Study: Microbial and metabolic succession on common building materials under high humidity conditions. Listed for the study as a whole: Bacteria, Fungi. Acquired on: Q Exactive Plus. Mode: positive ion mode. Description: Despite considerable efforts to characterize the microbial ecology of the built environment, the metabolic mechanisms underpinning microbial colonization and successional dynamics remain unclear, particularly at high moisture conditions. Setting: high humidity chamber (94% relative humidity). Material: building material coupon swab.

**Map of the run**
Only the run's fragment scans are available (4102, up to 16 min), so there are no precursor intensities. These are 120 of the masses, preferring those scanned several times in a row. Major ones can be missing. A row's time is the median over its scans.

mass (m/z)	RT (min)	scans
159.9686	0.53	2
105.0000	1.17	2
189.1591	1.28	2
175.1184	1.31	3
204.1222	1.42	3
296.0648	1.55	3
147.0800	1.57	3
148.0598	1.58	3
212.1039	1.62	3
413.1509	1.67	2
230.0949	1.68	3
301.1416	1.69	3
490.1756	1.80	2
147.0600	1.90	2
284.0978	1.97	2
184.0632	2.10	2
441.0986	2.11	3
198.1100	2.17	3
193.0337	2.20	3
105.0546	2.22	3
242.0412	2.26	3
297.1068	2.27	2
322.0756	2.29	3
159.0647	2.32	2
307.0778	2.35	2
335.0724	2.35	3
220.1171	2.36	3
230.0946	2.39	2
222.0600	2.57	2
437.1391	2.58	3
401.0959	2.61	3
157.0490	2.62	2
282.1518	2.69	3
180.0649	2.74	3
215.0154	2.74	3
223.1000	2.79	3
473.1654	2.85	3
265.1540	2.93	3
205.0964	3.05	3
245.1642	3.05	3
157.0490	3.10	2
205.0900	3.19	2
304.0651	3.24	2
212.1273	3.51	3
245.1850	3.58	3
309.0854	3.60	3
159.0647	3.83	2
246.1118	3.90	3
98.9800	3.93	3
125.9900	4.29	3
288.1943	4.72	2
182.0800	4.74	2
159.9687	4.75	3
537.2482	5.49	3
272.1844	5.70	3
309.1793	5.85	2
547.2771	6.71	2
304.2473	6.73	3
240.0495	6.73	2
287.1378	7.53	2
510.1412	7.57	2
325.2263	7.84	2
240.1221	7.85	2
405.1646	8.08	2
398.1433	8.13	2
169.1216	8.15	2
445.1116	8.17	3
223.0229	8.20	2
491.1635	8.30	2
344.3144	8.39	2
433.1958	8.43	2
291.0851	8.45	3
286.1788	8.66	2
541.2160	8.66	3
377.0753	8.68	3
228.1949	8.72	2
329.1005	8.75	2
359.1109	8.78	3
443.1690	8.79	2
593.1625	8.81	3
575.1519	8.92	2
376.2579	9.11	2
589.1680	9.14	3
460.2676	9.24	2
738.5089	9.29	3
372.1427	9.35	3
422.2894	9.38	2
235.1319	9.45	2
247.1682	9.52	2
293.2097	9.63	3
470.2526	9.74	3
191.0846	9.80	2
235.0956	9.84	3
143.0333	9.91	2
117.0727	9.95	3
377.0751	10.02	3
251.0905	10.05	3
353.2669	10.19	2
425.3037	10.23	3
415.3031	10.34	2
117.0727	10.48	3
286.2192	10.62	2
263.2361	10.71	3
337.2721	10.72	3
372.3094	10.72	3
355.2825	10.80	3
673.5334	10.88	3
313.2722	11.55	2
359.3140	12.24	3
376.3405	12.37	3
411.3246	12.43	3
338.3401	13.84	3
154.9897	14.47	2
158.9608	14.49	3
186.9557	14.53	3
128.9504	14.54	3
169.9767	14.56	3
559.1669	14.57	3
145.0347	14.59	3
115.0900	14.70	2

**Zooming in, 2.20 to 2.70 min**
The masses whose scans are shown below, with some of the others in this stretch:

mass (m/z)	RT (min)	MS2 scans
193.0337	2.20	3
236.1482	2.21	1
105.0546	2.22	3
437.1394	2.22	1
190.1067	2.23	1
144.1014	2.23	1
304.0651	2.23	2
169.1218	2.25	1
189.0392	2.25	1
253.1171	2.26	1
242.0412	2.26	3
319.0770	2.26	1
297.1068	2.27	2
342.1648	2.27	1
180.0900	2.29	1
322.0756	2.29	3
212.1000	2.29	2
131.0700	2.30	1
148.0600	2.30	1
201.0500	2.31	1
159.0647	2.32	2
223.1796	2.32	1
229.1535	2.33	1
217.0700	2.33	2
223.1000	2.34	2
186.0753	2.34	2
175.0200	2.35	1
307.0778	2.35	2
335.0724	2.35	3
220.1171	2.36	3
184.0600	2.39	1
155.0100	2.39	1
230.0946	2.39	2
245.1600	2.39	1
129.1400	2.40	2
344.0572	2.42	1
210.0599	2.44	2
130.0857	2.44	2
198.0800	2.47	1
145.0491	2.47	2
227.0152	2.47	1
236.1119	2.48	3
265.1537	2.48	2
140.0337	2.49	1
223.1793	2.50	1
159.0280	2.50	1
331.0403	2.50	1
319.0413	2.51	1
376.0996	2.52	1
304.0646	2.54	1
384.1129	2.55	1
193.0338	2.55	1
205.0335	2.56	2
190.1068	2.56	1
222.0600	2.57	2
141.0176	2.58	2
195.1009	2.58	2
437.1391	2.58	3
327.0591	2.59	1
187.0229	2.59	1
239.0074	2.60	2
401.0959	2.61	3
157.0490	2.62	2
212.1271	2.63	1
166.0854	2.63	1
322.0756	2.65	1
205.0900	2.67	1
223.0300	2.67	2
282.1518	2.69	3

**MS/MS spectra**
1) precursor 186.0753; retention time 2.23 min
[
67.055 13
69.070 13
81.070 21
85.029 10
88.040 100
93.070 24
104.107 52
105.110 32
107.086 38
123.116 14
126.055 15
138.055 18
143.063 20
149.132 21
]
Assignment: Tentative composition C8H12NO4+.
Annotated peaks: m/z 138.055 C7H8NO2+; m/z 126.055 C6H8NO2+; m/z 93.070 C7H9+; m/z 88.040 C3H6NO2+; m/z 85.029 C4H5O2+; m/z 81.070 C6H9+; m/z 69.070 C5H9+; m/z 67.055 C5H7+

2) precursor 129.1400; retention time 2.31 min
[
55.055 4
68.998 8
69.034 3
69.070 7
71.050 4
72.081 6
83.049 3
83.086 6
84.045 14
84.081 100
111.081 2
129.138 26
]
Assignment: Ion C7H17N2+, likely [M+H]+ of C7H16N2; structure open.
Annotated peaks: m/z 129.138 C7H17N2+ (precursor); m/z 84.081 C5H10N+; m/z 83.086 C6H11+; m/z 72.081 C4H10N+; m/z 69.070 C5H9+

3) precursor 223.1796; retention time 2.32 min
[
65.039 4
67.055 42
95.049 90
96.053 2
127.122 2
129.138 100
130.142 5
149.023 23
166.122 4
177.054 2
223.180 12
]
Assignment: Ion C13H23N2O+, likely [M+H]+ of C13H22N2O; structure open.
Structure candidates for C13H22N2O [M+H]+, most likely first: Nigragillin, CC=CC=CC(=O)N1CC(C)N(C)CC1C 28%; 1-(2,4,6-trimethylpiperazin-1-yl)hexa-2,4-dien-1-one, CC=CC=CC(=O)N1C(C)CN(C)CC1C 10%; none of these 62%
Annotated peaks: m/z 223.180 C13H23N2O+ (precursor); m/z 129.138 C7H17N2+; m/z 95.049 C6H7O+; m/z 67.055 C5H7+

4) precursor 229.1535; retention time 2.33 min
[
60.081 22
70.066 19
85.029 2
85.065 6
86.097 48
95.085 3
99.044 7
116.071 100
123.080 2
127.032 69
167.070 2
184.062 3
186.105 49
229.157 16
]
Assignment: Tentatively H-Ile-Pro-OH, CCC(C)C(N)C(=O)N1CCCC1C(=O)O or a related isomer (C11H20N2O3, [M+H]+). Class: Carboxylic acids and derivatives.
Structure candidates for C11H20N2O3 [M+H]+, most likely first: H-Ile-Pro-OH, CCC(C)C(N)C(=O)N1CCCC1C(=O)O 15%; Leucylproline, CC(C)CC(N)C(=O)N1CCCC1C(=O)O 9%; none of these 76%
Annotated peaks: m/z 229.157 C11H21N2O3+ (precursor); m/z 116.071 C5H10NO2+; m/z 99.044 C5H7O2+; m/z 86.097 C5H12N+; m/z 85.065 C5H9O+; m/z 70.066 C4H8N+; m/z 60.081 C3H10N+

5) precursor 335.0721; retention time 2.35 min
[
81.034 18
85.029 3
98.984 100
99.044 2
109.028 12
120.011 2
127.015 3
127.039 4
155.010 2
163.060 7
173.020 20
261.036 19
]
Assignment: Ion C9H20O11P+, likely [M+H]+ of C9H19O11P; structure open. Class: Glycerophospholipids.
Structure candidates for C9H19O11P [M+H]+, most likely first: Glycerylphosphoinositol, O=P(O)(OCC(O)CO)OC1C(O)C(O)C(O)C(O)C1O 39%; O=P(O)(OCC(O)CO)OC1OC(CO)C(O)C(O)C1O 4%; O=P(O)(OC(CO)CO)OC1C(O)C(O)C(O)C(O)C1O (in silico) 3%; none of these 54%
Annotated peaks: m/z 261.036 C6H14O9P+; m/z 173.020 C3H10O6P+; m/z 163.060 C6H11O5+; m/z 127.039 C6H7O3+; m/z 109.028 C6H5O2+; m/z 98.984 H4O4P+; m/z 81.034 C5H5O+

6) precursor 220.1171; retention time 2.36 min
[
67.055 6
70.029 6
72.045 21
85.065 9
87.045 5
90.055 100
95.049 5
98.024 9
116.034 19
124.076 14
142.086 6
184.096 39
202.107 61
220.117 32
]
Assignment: C9H17NO5, seen as [M+H]+. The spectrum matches pantothenic acid, OC(=O)CCNC(=O)C(O)C(C)(C)CO (MSI level 2). Class: Organooxygen compounds.
Annotated peaks: m/z 220.117 C9H18NO5+ (precursor); m/z 202.107 C9H16NO4+; m/z 184.096 C9H14NO3+; m/z 142.086 C7H12NO2+; m/z 124.076 C7H10NO+; m/z 116.034 C4H6NO3+ (*C(=O)NCCC(=O)O); m/z 98.024 C4H4NO2+; m/z 95.049 C6H7O+; m/z 90.055 C3H8NO2+; m/z 85.065 C5H9O+; m/z 72.045 C3H6NO+; m/z 70.029 C3H4NO+; m/z 67.055 C5H7+

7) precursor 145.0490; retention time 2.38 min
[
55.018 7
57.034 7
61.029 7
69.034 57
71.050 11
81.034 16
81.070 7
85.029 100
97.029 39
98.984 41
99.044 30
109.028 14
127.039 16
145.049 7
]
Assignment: Composition C6H9O4+; not identified further. Possibly formed in the source.
Annotated peaks: m/z 145.049 C6H9O4+ (precursor); m/z 127.039 C6H7O3+; m/z 109.028 C6H5O2+; m/z 99.044 C5H7O2+; m/z 97.029 C5H5O2+; m/z 85.029 C4H5O2+; m/z 81.034 C5H5O+; m/z 71.050 C4H7O+; m/z 69.034 C4H5O+; m/z 61.029 C2H5O2+; m/z 57.034 C3H5O+; m/z 55.018 C3H3O+

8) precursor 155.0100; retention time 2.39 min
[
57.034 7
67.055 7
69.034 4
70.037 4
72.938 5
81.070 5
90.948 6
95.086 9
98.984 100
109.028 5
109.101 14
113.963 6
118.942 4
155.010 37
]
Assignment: Composition C3H8O5P+; not identified further.
Annotated peaks: m/z 155.010 C3H8O5P+ (precursor); m/z 98.984 H4O4P+; m/z 57.034 C3H5O+

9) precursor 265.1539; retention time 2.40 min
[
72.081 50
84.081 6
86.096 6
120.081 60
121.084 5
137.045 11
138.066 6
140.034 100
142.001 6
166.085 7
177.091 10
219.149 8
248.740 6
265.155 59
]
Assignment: Ion C14H21N2O3+, likely [M+H]+ of C14H20N2O3; structure open. Class: Carboxylic acids and derivatives.
Structure candidates for C14H20N2O3 [M+H]+, most likely first: Valylphenylalanine, CC(C)C(N)C(=O)NC(Cc1ccccc1)C(=O)O 26%; CC(C)C(NC(=O)CNCc1ccccc1)C(=O)O 8%; none of these 66%
Annotated peaks: m/z 265.155 C14H21N2O3+ (precursor); m/z 219.149 C13H19N2O+; m/z 177.091 C11H13O2+; m/z 166.085 C9H12NO2+; m/z 140.034 C6H6NO3+; m/z 120.081 C8H10N+; m/z 86.096 C5H12N+; m/z 84.081 C5H10N+; m/z 72.081 C4H10N+

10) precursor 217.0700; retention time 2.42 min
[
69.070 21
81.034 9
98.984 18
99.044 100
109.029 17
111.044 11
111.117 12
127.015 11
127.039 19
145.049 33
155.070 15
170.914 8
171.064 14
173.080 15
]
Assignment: Ion C9H13O6+, likely [M+H]+ of C9H12O6; structure open.
Annotated peaks: m/z 173.080 C8H13O4+; m/z 171.064 C8H11O4+; m/z 155.070 C8H11O3+; m/z 145.049 C6H9O4+; m/z 127.039 C6H7O3+; m/z 111.044 C6H7O2+; m/z 109.029 C6H5O2+; m/z 99.044 C5H7O2+; m/z 81.034 C5H5O+; m/z 69.070 C5H9+

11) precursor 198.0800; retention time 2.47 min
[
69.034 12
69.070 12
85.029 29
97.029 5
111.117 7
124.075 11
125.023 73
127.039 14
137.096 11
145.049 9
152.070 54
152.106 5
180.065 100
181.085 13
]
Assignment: Low-mass fragments fit 124.075 C7H10NO+, 69.070 C5H9+. No confident formula. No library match.

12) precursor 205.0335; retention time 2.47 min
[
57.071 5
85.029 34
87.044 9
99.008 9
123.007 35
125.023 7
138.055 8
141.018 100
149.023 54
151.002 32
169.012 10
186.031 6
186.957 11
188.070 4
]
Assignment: Ion C7H9O7+, likely [M+H]+ of C7H8O7; structure open.
Annotated peaks: m/z 169.012 C7H5O5+; m/z 141.018 C6H5O4+; m/z 125.023 C6H5O3+; m/z 99.008 C4H3O3+; m/z 87.044 C4H7O2+; m/z 85.029 C4H5O2+

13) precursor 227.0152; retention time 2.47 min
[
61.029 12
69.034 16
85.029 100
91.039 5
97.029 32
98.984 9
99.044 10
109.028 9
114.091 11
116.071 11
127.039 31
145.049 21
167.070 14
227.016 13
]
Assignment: Ion C7H8NaO7+, likely [M+Na]+ of C7H8O7; structure open. This ion alone may not settle the call.
Annotated peaks: m/z 227.016 C7H8NaO7+ (precursor); m/z 109.028 C6H5O2+; m/z 99.044 C5H7O2+; m/z 97.029 C5H5O2+; m/z 91.039 C3H7O3+; m/z 85.029 C4H5O2+; m/z 69.034 C4H5O+; m/z 61.029 C2H5O2+

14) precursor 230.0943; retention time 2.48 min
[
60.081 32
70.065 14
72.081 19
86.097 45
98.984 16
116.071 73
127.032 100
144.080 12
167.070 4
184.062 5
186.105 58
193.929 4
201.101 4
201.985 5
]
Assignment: Composition C9H16N3O2S+; not identified further. Class: Carboxylic acids and derivatives.
Annotated peaks: m/z 186.105 C8H16N3S+; m/z 127.032 C5H7N2S+; m/z 116.071 C5H10NO2+; m/z 86.097 C5H12N+; m/z 72.081 C4H10N+; m/z 70.065 C4H8N+; m/z 60.081 C3H10N+

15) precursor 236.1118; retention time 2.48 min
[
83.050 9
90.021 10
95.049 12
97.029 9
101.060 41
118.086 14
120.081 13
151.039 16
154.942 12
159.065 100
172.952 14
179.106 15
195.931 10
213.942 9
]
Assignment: Composition C9H18NO6+; not identified further.
Structure candidates for C9H14O6 [M+NH4]+, most likely first: triacetin, CC(=O)OCC(COC(C)=O)OC(C)=O 39%; none of these 61%
Annotated peaks: m/z 159.065 C7H11O4+; m/z 151.039 C8H7O3+; m/z 101.060 C5H9O2+; m/z 97.029 C5H5O2+; m/z 95.049 C6H7O+; m/z 83.050 C5H7O+

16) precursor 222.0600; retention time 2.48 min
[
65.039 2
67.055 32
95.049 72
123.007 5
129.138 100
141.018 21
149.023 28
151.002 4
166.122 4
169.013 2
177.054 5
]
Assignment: Elutes with scan 12, and together they fit one molecule, C7H8O7, as [M+H]+ there and [M+NH4]+ here. So this ion is probably C7H12NO7+.

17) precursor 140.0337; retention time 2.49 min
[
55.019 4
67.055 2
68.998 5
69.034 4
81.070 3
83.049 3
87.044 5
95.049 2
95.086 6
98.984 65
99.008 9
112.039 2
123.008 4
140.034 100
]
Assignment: Low-mass fragments fit 99.008 C4H3O3+, 87.044 C4H7O2+, 69.034 C4H5O+, 55.019 C3H3O+. No confident formula. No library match.

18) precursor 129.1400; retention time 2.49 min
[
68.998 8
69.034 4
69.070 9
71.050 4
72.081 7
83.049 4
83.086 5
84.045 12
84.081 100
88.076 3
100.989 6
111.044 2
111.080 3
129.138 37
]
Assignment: Ion C7H17N2+, likely [M+H]+ of C7H16N2; structure open.
Annotated peaks: m/z 129.138 C7H17N2+ (precursor); m/z 84.081 C5H10N+; m/z 83.086 C6H11+; m/z 72.081 C4H10N+; m/z 69.070 C5H9+

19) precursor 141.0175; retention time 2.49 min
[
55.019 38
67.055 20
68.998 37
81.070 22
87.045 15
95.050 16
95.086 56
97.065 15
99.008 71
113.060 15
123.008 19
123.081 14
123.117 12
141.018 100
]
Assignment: Composition C6H5O4+; not identified further.

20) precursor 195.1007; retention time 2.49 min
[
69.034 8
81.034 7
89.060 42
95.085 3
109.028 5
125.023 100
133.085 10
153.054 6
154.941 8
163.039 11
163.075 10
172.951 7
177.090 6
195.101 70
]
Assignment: Composition C11H15O3+; not identified further.
Annotated peaks: m/z 195.101 C11H15O3+ (precursor); m/z 177.090 C11H13O2+; m/z 163.075 C10H11O2+; m/z 153.054 C8H9O3+; m/z 125.023 C6H5O3+; m/z 109.028 C6H5O2+; m/z 81.034 C5H5O+; m/z 69.034 C4H5O+

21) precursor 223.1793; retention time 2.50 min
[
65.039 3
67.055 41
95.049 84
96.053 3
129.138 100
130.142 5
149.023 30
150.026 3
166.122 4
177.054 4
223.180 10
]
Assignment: Ion C13H23N2O+, likely [M+H]+ of C13H22N2O; structure open.
Structure candidates for C13H22N2O [M+H]+, most likely first: Nigragillin, CC=CC=CC(=O)N1CC(C)N(C)CC1C 28%; 1-(2,4,6-trimethylpiperazin-1-yl)hexa-2,4-dien-1-one, CC=CC=CC(=O)N1C(C)CN(C)CC1C 10%; none of these 62%
Annotated peaks: m/z 223.180 C13H23N2O+ (precursor); m/z 166.122 C10H16NO+; m/z 129.138 C7H17N2+; m/z 95.049 C6H7O+; m/z 67.055 C5H7+

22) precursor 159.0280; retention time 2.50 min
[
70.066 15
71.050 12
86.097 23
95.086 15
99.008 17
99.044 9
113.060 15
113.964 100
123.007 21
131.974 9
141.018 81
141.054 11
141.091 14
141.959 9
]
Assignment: Mass differences fit H2O to 141.018, 2 H2O to 123.007, C2H4O2 to 99.008. Low-mass fragments fit 99.044 C5H7O2+, 99.008 C4H3O3+, 71.050 C4H7O+. No confident formula. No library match.

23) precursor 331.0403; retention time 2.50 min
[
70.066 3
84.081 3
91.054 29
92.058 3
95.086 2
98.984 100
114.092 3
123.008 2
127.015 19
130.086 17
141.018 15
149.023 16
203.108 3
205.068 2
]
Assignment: Low-mass fragments fit 130.086 C6H12NO2+, 91.054 C7H7+. No confident formula. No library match.

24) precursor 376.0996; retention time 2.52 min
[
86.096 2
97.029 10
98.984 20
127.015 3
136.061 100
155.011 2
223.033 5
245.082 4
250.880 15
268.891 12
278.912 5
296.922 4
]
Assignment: Ion C12H19N5O7P+, likely [M+H]+ of C12H18N5O7P; structure open. Class: Purine nucleotides.
Annotated peaks: m/z 136.061 C5H6N5+; m/z 98.984 H4O4P+; m/z 97.029 C5H5O2+

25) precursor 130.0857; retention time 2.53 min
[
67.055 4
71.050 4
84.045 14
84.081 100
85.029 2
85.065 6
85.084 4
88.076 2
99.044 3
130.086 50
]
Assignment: Composition C6H12NO2+; not identified further. Class: Carboxylic acids and derivatives.
Annotated peaks: m/z 130.086 C6H12NO2+ (precursor); m/z 85.065 C5H9O+; m/z 84.081 C5H10N+; m/z 84.045 C4H6NO+

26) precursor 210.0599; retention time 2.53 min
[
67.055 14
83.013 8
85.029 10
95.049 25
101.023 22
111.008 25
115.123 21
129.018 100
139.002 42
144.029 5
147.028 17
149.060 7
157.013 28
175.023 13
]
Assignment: Ion C6H12NO7+, likely [M+NH4]+ of C6H8O7; structure open.
Structure candidates for C6H8O7 [M+NH4]+, most likely first: 4,5-dehydro-glucuronic acid, O=C(O)C1=C(O)C(O)C(O)C(O)O1 8%; Citric acid, O=C(O)CC(O)(CC(=O)O)C(=O)O 7%; 5-dehydro-4-deoxy-glucaric acid, O=C(O)C(=O)CC(O)C(O)C(=O)O 6%; Isocitric acid, O=C(O)CC(C(=O)O)C(O)C(=O)O 6%; Glucaro-1,4-lactone, O=C1OC(C(O)C(=O)O)C(O)C1O 3%; none of these 70%
Annotated peaks: m/z 175.023 C6H7O6+; m/z 157.013 C6H5O5+; m/z 147.028 C5H7O5+; m/z 129.018 C5H5O4+; m/z 111.008 C5H3O3+; m/z 101.023 C4H5O3+; m/z 85.029 C4H5O2+; m/z 83.013 C4H3O2+; m/z 67.055 C5H7+

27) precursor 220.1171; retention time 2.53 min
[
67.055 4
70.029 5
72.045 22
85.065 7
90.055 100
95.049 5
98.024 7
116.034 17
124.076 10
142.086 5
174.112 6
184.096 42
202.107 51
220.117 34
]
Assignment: Level 2: pantothenic acid | C9H17NO5 | [M+H]+ | CC(C)(CO)C(O)C(=O)NCCC(=O)O.
Annotated peaks: m/z 220.117 C9H18NO5+ (precursor); m/z 202.107 C9H16NO4+; m/z 184.096 C9H14NO3+; m/z 174.112 C8H16NO3+; m/z 142.086 C7H12NO2+; m/z 124.076 C7H10NO+; m/z 116.034 C4H6NO3+ (*C(=O)NCCC(=O)O); m/z 98.024 C4H4NO2+; m/z 95.049 C6H7O+; m/z 90.055 C3H8NO2+; m/z 85.065 C5H9O+; m/z 72.045 C3H6NO+; m/z 70.029 C3H4NO+; m/z 67.055 C5H7+

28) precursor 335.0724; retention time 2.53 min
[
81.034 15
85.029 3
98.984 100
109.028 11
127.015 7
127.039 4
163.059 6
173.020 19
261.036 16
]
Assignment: Ion C9H20O11P+, likely [M+H]+ of C9H19O11P; structure open. Class: Glycerophospholipids.
Structure candidates for C9H19O11P [M+H]+, most likely first: Glycerylphosphoinositol, O=P(O)(OCC(O)CO)OC1C(O)C(O)C(O)C(O)C1O 39%; O=P(O)(OCC(O)CO)OC1OC(CO)C(O)C(O)C1O 4%; O=P(O)(OC(CO)CO)OC1C(O)C(O)C(O)C(O)C1O (in silico) 3%; none of these 54%
Annotated peaks: m/z 261.036 C6H14O9P+; m/z 173.020 C3H10O6P+; m/z 163.059 C6H11O5+; m/z 127.015 C2H8O4P+; m/z 109.028 C6H5O2+; m/z 98.984 H4O4P+; m/z 81.034 C5H5O+

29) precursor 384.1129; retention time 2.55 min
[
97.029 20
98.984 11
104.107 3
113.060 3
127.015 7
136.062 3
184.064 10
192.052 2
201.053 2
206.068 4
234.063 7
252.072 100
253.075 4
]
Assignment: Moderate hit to S-N6-succinyladenosine, O=C(O)CC(Nc1ncnc2c1ncn2C1OC(CO)C(O)C1O)C(=O)O; C14H17N5O8 as [M+H]+. The formula is firmer than the structure. Class: Nucleosides, nucleotides, and analogues > Purine nucleosides.
Annotated peaks: m/z 252.072 C9H10N5O4+; m/z 234.063 C9H8N5O3+; m/z 206.068 C8H8N5O2+; m/z 192.052 C7H6N5O2+; m/z 136.062 C5H6N5+

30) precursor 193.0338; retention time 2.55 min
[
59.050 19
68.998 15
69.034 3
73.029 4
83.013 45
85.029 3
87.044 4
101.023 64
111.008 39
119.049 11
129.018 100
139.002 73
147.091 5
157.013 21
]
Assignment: Ion C6H9O7+, likely [M+H]+ of C6H8O7; structure open.
Structure candidates for C6H8O7 [M+H]+, most likely first: Citric acid, O=C(O)CC(O)(CC(=O)O)C(=O)O 44%; 2,3,4,5-tetrahydroxy-6-oxohex-2-enoic acid, O=CC(O)C(O)C(O)=C(O)C(=O)O 17%; 2-[(3R)-3,5,5-trihydroxy-2-oxooxolan-3-yl]acetic acid, O=C(O)CC1(O)CC(O)(O)OC1=O 5%; 3,5,6-trihydroxy-4-oxooxane-2-carboxylic acid, O=C1C(O)C(O)OC(C(=O)O)C1O 5%; none of these 29%
Annotated peaks: m/z 157.013 C6H5O5+; m/z 129.018 C5H5O4+; m/z 111.008 C5H3O3+; m/z 101.023 C4H5O3+; m/z 83.013 C4H3O2+; m/z 73.029 C3H5O2+; m/z 68.998 C3HO2+; m/z 59.050 C3H7O+

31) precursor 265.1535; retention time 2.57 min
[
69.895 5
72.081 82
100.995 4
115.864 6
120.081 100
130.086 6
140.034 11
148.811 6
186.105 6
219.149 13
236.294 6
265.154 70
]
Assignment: Ion C14H21N2O3+, likely [M+H]+ of C14H20N2O3; structure open. Class: Carboxylic acids and derivatives.
Structure candidates for C14H20N2O3 [M+H]+, most likely first: Valylphenylalanine, CC(C)C(N)C(=O)NC(Cc1ccccc1)C(=O)O 20%; Phenylalanylvaline, CC(C)C(NC(=O)C(N)Cc1ccccc1)C(=O)O 8%; none of these 72%
Annotated peaks: m/z 265.154 C14H21N2O3+ (precursor); m/z 219.149 C13H19N2O+; m/z 140.034 C6H6NO3+; m/z 130.086 C6H12NO2+; m/z 120.081 C8H10N+; m/z 72.081 C4H10N+

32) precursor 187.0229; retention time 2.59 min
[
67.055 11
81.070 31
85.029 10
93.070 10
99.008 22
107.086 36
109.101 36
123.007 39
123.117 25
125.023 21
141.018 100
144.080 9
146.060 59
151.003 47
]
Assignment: Ion C7H7O6+, likely [M+H]+ of C7H6O6; structure open.
Annotated peaks: m/z 141.018 C6H5O4+; m/z 125.023 C6H5O3+; m/z 99.008 C4H3O3+; m/z 85.029 C4H5O2+

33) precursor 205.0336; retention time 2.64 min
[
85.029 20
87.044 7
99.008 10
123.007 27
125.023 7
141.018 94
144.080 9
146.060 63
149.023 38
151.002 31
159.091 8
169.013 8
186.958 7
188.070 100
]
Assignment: Ion C7H9O7+, likely [M+H]+ of C7H8O7; structure open. Much of the strong signal is not assigned to this ion.

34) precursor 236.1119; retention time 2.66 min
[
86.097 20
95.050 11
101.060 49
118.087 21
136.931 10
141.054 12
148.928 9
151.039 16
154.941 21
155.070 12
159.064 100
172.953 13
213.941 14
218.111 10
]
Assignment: Composition C9H18NO6+; not identified further.
Annotated peaks: m/z 159.064 C7H11O4+; m/z 155.070 C8H11O3+; m/z 151.039 C8H7O3+; m/z 141.054 C7H9O3+; m/z 101.060 C5H9O2+; m/z 95.050 C6H7O+

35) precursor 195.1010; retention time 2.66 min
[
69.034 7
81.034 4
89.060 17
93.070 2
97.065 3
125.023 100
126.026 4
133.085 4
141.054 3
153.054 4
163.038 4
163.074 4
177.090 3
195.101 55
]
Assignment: Composition C11H15O3+; not identified further.
Annotated peaks: m/z 195.101 C11H15O3+ (precursor); m/z 125.023 C6H5O3+; m/z 81.034 C5H5O+; m/z 69.034 C4H5O+

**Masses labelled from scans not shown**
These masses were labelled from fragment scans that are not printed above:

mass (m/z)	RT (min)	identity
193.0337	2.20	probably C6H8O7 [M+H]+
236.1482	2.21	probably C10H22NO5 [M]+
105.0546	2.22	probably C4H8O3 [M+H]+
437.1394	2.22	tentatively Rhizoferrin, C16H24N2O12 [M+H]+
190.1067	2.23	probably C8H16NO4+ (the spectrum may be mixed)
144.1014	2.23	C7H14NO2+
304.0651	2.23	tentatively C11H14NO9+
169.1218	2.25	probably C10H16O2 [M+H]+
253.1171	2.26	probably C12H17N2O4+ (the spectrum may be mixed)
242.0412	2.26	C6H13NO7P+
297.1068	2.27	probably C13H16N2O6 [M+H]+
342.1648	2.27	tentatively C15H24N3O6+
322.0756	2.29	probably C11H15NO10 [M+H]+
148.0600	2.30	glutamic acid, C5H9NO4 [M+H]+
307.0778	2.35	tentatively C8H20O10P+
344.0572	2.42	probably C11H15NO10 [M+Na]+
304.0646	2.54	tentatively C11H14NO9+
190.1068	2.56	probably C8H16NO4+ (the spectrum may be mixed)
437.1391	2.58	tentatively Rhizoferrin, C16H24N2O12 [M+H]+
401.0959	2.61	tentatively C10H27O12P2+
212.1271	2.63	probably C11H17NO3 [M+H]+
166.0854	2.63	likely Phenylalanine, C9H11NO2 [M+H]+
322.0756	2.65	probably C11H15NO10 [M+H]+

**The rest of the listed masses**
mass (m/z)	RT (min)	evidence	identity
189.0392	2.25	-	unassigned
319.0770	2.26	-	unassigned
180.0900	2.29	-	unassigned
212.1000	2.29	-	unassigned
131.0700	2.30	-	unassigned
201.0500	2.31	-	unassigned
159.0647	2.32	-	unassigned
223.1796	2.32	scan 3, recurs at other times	probably C13H22N2O [M+H]+ (perhaps background, or a peak's tail)
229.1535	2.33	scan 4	tentatively H-Ile-Pro-OH or an isomer, C11H20N2O3 [M+H]+
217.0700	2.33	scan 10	probably C9H12O6 [M+H]+
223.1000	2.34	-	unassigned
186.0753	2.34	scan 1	tentatively C8H12NO4+
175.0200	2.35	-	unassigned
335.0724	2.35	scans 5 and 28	probably C9H19O11P [M+H]+
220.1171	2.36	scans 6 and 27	putatively pantothenic acid, C9H17NO5 [M+H]+
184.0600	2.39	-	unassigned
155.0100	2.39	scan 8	C3H8O5P+
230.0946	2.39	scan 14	C9H16N3O2S+
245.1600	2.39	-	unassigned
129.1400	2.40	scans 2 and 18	probably C7H16N2 [M+H]+
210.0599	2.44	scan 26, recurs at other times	probably C6H8O7 [M+NH4]+ (perhaps background, or a peak's tail)
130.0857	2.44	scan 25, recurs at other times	C6H12NO2+ (perhaps background, or a peak's tail)
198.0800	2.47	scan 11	unassigned
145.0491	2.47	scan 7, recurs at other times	C6H9O4+ (perhaps background, or a peak's tail)
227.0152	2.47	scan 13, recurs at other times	probably C7H8O7 [M+Na]+ (perhaps background, or a peak's tail)
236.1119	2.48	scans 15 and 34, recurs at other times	C9H18NO6+ (perhaps background, or a peak's tail)
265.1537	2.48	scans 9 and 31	probably C14H20N2O3 [M+H]+
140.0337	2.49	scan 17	unassigned
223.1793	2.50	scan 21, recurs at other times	probably C13H22N2O [M+H]+ (perhaps background, or a peak's tail)
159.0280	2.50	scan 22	unassigned
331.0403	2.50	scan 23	unassigned
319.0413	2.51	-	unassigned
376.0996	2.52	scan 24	probably C12H18N5O7P [M+H]+
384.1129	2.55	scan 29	tentatively S-N6-succinyladenosine or an isomer, C14H17N5O8 [M+H]+
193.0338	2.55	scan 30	probably C6H8O7 [M+H]+
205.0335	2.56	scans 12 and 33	probably C7H8O7 [M+H]+
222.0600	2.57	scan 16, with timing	probably [M+NH4]+ of the molecule that gives 205.0335 (C7H8O7)
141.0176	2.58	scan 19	probably C6H5O4+
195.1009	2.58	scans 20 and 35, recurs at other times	C11H15O3+ (perhaps background, or a peak's tail)
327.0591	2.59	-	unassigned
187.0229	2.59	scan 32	probably C7H6O6 [M+H]+
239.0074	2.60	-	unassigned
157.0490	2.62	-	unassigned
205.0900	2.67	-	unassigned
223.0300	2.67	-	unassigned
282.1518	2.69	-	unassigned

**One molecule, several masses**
- At 2.56 min, 2 masses probably come from one molecule, C7H8O7: 205.0335 [M+H]+ and 222.0600 [M+NH4]+.